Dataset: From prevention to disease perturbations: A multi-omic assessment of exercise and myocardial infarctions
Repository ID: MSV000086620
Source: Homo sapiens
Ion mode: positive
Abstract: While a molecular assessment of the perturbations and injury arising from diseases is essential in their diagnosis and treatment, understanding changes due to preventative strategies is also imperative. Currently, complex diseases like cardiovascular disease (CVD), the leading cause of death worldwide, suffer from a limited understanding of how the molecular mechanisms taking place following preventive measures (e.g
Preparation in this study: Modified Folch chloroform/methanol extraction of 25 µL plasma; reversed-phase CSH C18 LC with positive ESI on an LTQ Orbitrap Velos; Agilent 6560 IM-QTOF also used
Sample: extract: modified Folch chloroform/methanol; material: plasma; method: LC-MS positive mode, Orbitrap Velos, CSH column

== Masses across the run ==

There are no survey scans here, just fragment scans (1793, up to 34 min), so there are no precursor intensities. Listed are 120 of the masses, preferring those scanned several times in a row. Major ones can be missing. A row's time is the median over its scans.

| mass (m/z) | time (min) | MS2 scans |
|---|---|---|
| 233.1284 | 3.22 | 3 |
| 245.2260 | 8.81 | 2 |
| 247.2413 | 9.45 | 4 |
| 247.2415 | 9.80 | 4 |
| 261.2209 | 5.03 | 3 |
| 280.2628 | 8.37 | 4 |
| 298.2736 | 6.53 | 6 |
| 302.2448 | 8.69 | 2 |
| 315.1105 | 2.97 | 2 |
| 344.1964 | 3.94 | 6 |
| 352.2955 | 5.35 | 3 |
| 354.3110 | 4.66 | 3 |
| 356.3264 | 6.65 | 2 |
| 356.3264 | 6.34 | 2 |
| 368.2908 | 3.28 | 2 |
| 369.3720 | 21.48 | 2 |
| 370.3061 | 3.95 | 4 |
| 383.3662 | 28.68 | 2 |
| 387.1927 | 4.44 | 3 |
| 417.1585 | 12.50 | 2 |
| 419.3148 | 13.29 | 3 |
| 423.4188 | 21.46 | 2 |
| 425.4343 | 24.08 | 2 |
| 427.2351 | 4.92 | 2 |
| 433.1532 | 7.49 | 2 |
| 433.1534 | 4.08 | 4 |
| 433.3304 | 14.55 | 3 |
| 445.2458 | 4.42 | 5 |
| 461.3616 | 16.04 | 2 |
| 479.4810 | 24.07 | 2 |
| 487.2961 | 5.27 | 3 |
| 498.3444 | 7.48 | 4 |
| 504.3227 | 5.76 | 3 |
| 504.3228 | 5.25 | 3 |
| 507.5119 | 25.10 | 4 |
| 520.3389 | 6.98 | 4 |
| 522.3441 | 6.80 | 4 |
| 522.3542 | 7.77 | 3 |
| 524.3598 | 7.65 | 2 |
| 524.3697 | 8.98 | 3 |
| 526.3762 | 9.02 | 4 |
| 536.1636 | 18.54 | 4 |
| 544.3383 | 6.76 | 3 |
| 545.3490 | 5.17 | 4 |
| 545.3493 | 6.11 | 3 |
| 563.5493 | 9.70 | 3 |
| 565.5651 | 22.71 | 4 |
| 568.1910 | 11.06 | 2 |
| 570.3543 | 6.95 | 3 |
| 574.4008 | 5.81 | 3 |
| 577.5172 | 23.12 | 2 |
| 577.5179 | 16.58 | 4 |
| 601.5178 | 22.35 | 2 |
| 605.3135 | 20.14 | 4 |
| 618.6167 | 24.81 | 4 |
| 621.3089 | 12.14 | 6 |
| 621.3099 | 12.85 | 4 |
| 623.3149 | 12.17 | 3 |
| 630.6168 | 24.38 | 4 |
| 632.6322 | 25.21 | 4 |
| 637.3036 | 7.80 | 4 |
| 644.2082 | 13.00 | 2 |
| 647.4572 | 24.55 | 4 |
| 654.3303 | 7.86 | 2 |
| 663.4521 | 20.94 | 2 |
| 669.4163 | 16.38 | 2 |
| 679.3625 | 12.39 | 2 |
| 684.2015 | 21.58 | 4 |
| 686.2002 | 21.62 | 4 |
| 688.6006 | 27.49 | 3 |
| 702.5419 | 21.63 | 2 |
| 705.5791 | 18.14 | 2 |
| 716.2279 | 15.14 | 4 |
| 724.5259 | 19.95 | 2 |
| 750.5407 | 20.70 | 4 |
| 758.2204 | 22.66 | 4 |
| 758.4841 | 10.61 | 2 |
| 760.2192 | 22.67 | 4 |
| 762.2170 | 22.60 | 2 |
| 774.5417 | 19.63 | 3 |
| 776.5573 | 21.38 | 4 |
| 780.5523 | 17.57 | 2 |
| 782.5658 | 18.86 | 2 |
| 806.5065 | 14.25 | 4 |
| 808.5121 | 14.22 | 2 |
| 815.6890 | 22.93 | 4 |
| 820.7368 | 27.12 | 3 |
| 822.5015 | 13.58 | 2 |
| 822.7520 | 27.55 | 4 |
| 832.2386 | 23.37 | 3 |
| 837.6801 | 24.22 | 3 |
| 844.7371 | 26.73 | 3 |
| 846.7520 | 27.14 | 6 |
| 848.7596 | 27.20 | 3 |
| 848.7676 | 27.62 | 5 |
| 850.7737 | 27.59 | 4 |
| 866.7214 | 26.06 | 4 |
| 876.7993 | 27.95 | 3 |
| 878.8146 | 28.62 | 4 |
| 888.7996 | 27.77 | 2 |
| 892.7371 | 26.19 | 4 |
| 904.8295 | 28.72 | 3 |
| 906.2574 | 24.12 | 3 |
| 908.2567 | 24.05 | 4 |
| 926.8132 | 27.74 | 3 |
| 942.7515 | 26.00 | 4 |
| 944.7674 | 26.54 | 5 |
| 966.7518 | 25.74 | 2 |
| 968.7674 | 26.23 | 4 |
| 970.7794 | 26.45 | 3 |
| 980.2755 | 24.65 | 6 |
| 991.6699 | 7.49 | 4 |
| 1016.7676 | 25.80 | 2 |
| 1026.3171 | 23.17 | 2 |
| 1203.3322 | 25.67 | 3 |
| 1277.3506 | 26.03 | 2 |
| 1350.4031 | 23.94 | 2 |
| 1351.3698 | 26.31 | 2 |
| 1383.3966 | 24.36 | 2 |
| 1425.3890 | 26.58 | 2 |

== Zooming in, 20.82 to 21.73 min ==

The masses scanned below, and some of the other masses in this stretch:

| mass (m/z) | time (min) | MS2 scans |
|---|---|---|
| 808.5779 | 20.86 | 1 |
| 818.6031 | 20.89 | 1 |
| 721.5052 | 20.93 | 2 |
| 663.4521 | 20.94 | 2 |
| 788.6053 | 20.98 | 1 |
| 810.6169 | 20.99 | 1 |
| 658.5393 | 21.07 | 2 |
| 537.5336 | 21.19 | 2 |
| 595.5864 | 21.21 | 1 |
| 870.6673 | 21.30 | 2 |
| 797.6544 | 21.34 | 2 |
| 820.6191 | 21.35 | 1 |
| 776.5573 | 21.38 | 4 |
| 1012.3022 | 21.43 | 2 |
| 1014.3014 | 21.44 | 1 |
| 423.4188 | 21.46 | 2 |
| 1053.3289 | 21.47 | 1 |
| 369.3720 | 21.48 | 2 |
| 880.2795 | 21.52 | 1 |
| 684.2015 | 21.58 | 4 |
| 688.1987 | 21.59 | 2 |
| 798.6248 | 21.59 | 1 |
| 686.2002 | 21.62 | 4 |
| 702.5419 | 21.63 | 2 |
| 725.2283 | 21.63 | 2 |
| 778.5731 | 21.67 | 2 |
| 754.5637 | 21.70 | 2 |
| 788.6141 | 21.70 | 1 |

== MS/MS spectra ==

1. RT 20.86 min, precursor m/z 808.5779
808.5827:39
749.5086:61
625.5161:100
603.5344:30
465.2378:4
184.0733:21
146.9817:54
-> Tentative composition C44H84NNaO8P+. Class: Glycerophospholipids.
Annotated peaks: 146.9817 C2H5NaO4P+; 603.5344 C39H71O4+; 749.5086 C41H75NaO8P+ (loss of C3H9N); 808.5827 C44H84NNaO8P+ precursor

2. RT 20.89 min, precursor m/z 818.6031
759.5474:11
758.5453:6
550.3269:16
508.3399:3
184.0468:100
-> Tentative composition C48H85NO7P+. This scan alone may not settle the call.

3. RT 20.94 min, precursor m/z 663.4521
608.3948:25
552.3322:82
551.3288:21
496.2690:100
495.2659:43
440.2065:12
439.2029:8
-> Likely Tris(2,4-di-tert-butylphenyl)phosphate, CC(C)(C)c1ccc(OP(=O)(Oc2ccc(C(C)(C)C)cc2C(C)(C)C)Oc2ccc(C(C)(C)C)cc2C(C)(C)C)c(C(C)(C)C)c1 (C42H63O4P, [M+H]+).

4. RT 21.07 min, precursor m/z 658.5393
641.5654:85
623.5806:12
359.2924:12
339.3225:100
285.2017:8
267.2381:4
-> Ion formula C41H72NO5+; adduct and structure open. This scan alone may not settle the call.

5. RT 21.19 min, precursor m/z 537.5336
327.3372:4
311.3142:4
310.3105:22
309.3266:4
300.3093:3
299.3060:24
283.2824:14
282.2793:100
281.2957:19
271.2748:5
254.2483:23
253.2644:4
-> Tentatively N-[2-(hexadecanoylamino)ethyl]hexadecanamide, CCCCCCCCCCCCCCCC(=O)NCCNC(=O)CCCCCCCCCCCCCCC or a related isomer (C34H68N2O2, [M+H]+). Class: Fatty Acyls.
Annotated peaks: 253.2644 C16H33N2+; 254.2483 C16H32NO+; 271.2748 C16H35N2O+; 281.2957 C18H37N2+; 282.2793 C18H36NO+; 299.3060 C18H39N2O+; 309.3266 C20H41N2+; 310.3105 C20H40NO+; 327.3372 C20H43N2O+

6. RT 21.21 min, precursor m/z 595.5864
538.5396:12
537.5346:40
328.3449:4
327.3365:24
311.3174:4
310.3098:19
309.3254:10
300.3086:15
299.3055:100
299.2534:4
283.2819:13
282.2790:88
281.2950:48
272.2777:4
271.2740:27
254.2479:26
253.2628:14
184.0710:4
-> Formula candidates: C36H75N4O2+ 0.24.

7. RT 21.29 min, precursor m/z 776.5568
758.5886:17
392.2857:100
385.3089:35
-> Tentative composition C45H79NO7P+.

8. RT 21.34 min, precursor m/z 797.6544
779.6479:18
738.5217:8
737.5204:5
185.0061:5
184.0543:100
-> Ion formula C46H90N2O6P+; adduct and structure open. This scan alone may not settle the call. Some main peaks are unassigned, so the spectrum may be mixed.

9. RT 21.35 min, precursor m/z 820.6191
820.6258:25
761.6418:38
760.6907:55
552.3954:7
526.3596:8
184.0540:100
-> Tentative composition C48H87NO7P+.

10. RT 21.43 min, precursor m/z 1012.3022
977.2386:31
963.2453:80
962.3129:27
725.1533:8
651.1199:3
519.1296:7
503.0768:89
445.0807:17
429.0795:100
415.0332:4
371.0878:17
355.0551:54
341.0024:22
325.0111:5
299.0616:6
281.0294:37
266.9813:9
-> Reads as siloxane background ion. This scan alone may not settle the call.

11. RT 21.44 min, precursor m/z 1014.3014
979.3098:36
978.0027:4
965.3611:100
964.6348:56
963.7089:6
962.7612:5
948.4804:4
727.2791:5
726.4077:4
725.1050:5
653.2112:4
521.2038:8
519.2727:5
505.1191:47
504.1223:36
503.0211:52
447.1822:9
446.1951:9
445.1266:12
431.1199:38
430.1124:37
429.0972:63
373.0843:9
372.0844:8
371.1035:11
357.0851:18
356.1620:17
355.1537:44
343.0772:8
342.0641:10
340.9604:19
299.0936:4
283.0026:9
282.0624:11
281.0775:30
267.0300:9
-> Reads as siloxane background ion. This scan alone may not settle the call.

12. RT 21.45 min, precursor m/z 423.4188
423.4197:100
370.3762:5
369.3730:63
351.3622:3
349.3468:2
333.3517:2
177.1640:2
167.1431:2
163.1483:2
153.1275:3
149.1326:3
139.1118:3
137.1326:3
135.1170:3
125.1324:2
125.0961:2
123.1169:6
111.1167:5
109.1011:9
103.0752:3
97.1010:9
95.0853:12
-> Formula candidates: C28H55O2+ 0.89. Top candidate: [M+H]+ of C28H54O2. Under C28H55O2+: fragment formulas: 369.3730 C24H49O2+, 351.3622 C24H47O+, 153.1275 C10H17O+, 149.1326 C11H17+, 139.1118 C9H15O+, 137.1326 C10H17+, 135.1170 C10H15+, 123.1169 C9H15+, 111.1167 C8H15+, 109.1011 C8H13+, 97.1010 C7H13+, 95.0853 C7H11+.

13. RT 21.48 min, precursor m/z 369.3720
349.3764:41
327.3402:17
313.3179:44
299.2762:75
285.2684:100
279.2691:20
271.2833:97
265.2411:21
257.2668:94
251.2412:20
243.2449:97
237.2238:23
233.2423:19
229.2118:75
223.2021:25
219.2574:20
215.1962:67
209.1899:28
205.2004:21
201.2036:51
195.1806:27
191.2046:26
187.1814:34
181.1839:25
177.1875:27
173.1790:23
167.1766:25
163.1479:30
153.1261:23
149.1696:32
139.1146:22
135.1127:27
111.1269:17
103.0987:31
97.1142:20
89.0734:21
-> Tentative composition C24H49O2+. This scan alone may not settle the call. Some main peaks are unassigned, so the spectrum may be mixed.

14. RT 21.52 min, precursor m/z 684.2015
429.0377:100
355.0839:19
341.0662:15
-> Reads as siloxane background ion. This scan alone may not settle the call.

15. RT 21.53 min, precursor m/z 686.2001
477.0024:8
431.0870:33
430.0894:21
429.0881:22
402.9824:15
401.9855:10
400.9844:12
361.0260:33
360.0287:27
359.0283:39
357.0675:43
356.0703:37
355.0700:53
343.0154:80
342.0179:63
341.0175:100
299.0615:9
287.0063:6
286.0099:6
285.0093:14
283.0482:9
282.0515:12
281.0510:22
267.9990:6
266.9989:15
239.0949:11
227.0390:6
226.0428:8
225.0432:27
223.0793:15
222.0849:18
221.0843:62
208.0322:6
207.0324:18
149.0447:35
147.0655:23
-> Low-mass fragments fit 149.0447 C5H9O5+, 147.0655 C6H11O4+.

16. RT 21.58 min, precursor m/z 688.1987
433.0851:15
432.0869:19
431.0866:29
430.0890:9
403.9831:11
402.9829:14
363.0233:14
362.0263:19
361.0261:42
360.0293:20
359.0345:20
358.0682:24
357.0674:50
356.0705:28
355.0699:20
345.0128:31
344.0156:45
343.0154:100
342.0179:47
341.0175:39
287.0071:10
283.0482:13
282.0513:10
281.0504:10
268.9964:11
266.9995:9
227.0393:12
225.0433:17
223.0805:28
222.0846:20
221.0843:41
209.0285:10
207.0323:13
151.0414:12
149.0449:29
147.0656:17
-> Low-mass fragments fit 149.0449 C5H9O5+, 147.0656 C6H11O4+.

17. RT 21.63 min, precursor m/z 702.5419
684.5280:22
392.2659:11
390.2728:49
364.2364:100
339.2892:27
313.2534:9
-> Tentative composition C39H77NO7P+. Class: Glycerophospholipids. This scan alone may not settle the call.
Annotated peaks: 313.2534 C22H33O+; 339.2892 C21H39O3+

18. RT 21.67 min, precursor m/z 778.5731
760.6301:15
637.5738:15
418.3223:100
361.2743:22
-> Tentative composition C45H81NO7P+. This scan alone may not settle the call.
Annotated peaks: 361.2743 C23H37O3+

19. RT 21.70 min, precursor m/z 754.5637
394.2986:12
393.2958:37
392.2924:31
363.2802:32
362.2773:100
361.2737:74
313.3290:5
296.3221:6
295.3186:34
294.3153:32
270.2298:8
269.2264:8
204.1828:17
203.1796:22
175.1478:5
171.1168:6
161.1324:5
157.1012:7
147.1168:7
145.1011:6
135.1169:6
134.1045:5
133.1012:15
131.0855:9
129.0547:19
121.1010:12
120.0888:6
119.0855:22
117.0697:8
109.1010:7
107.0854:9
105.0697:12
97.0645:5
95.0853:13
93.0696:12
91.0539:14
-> Low-mass fragments fit 171.1168 C13H15+, 161.1324 C12H17+, 157.1012 C12H13+, 147.1168 C11H15+, 145.1011 C11H13+, 135.1169 C10H15+, 133.1012 C10H13+, 131.0855 C10H11+, 129.0547 C6H9O3+, 121.1010 C9H13+, 119.0855 C9H11+, 117.0697 C9H9+, 109.1010 C8H13+, 107.0854 C8H11+, 105.0697 C8H9+, 95.0853 C7H11+, 93.0696 C7H9+, 91.0539 C7H7+.

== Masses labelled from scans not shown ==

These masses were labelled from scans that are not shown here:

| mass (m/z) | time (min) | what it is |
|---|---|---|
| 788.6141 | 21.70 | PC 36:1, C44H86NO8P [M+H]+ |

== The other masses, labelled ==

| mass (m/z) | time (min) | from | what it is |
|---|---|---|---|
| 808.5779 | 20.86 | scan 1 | tentatively C44H84NNaO8P+ |
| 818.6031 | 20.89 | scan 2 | tentatively C48H85NO7P+ |
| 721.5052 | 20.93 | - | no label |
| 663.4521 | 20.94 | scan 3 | likely Tris(2,4-di-tert-butylphenyl)phosphate, C42H63O4P [M+H]+, usually a lab contaminant |
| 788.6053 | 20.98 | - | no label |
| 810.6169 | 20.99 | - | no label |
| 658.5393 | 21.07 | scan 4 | probably C41H72NO5+ |
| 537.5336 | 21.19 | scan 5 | tentatively N-[2-(hexadecanoylamino)ethyl]hexadecanamide or an isomer, C34H68N2O2 [M+H]+, usually a lab contaminant |
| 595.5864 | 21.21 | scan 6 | no label |
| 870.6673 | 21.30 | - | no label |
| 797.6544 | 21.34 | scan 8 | probably C46H90N2O6P+ (the spectrum may be mixed) |
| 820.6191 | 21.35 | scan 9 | tentatively C48H87NO7P+ |
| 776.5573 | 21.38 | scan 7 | tentatively C45H79NO7P+ |
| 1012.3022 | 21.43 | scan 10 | probably a siloxane background ion |
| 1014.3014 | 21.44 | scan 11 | probably a siloxane background ion |
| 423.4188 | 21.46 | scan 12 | no label |
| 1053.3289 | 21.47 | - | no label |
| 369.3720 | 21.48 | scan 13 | tentatively C24H49O2+ (the spectrum may be mixed) |
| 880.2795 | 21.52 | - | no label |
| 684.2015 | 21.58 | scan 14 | probably a siloxane background ion |
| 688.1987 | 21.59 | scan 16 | no label |
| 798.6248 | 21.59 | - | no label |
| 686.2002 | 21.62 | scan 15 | no label |
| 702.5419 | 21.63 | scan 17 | tentatively C39H77NO7P+ |
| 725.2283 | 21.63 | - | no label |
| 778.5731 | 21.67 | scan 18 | tentatively C45H81NO7P+ |
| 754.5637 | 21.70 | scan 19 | no label |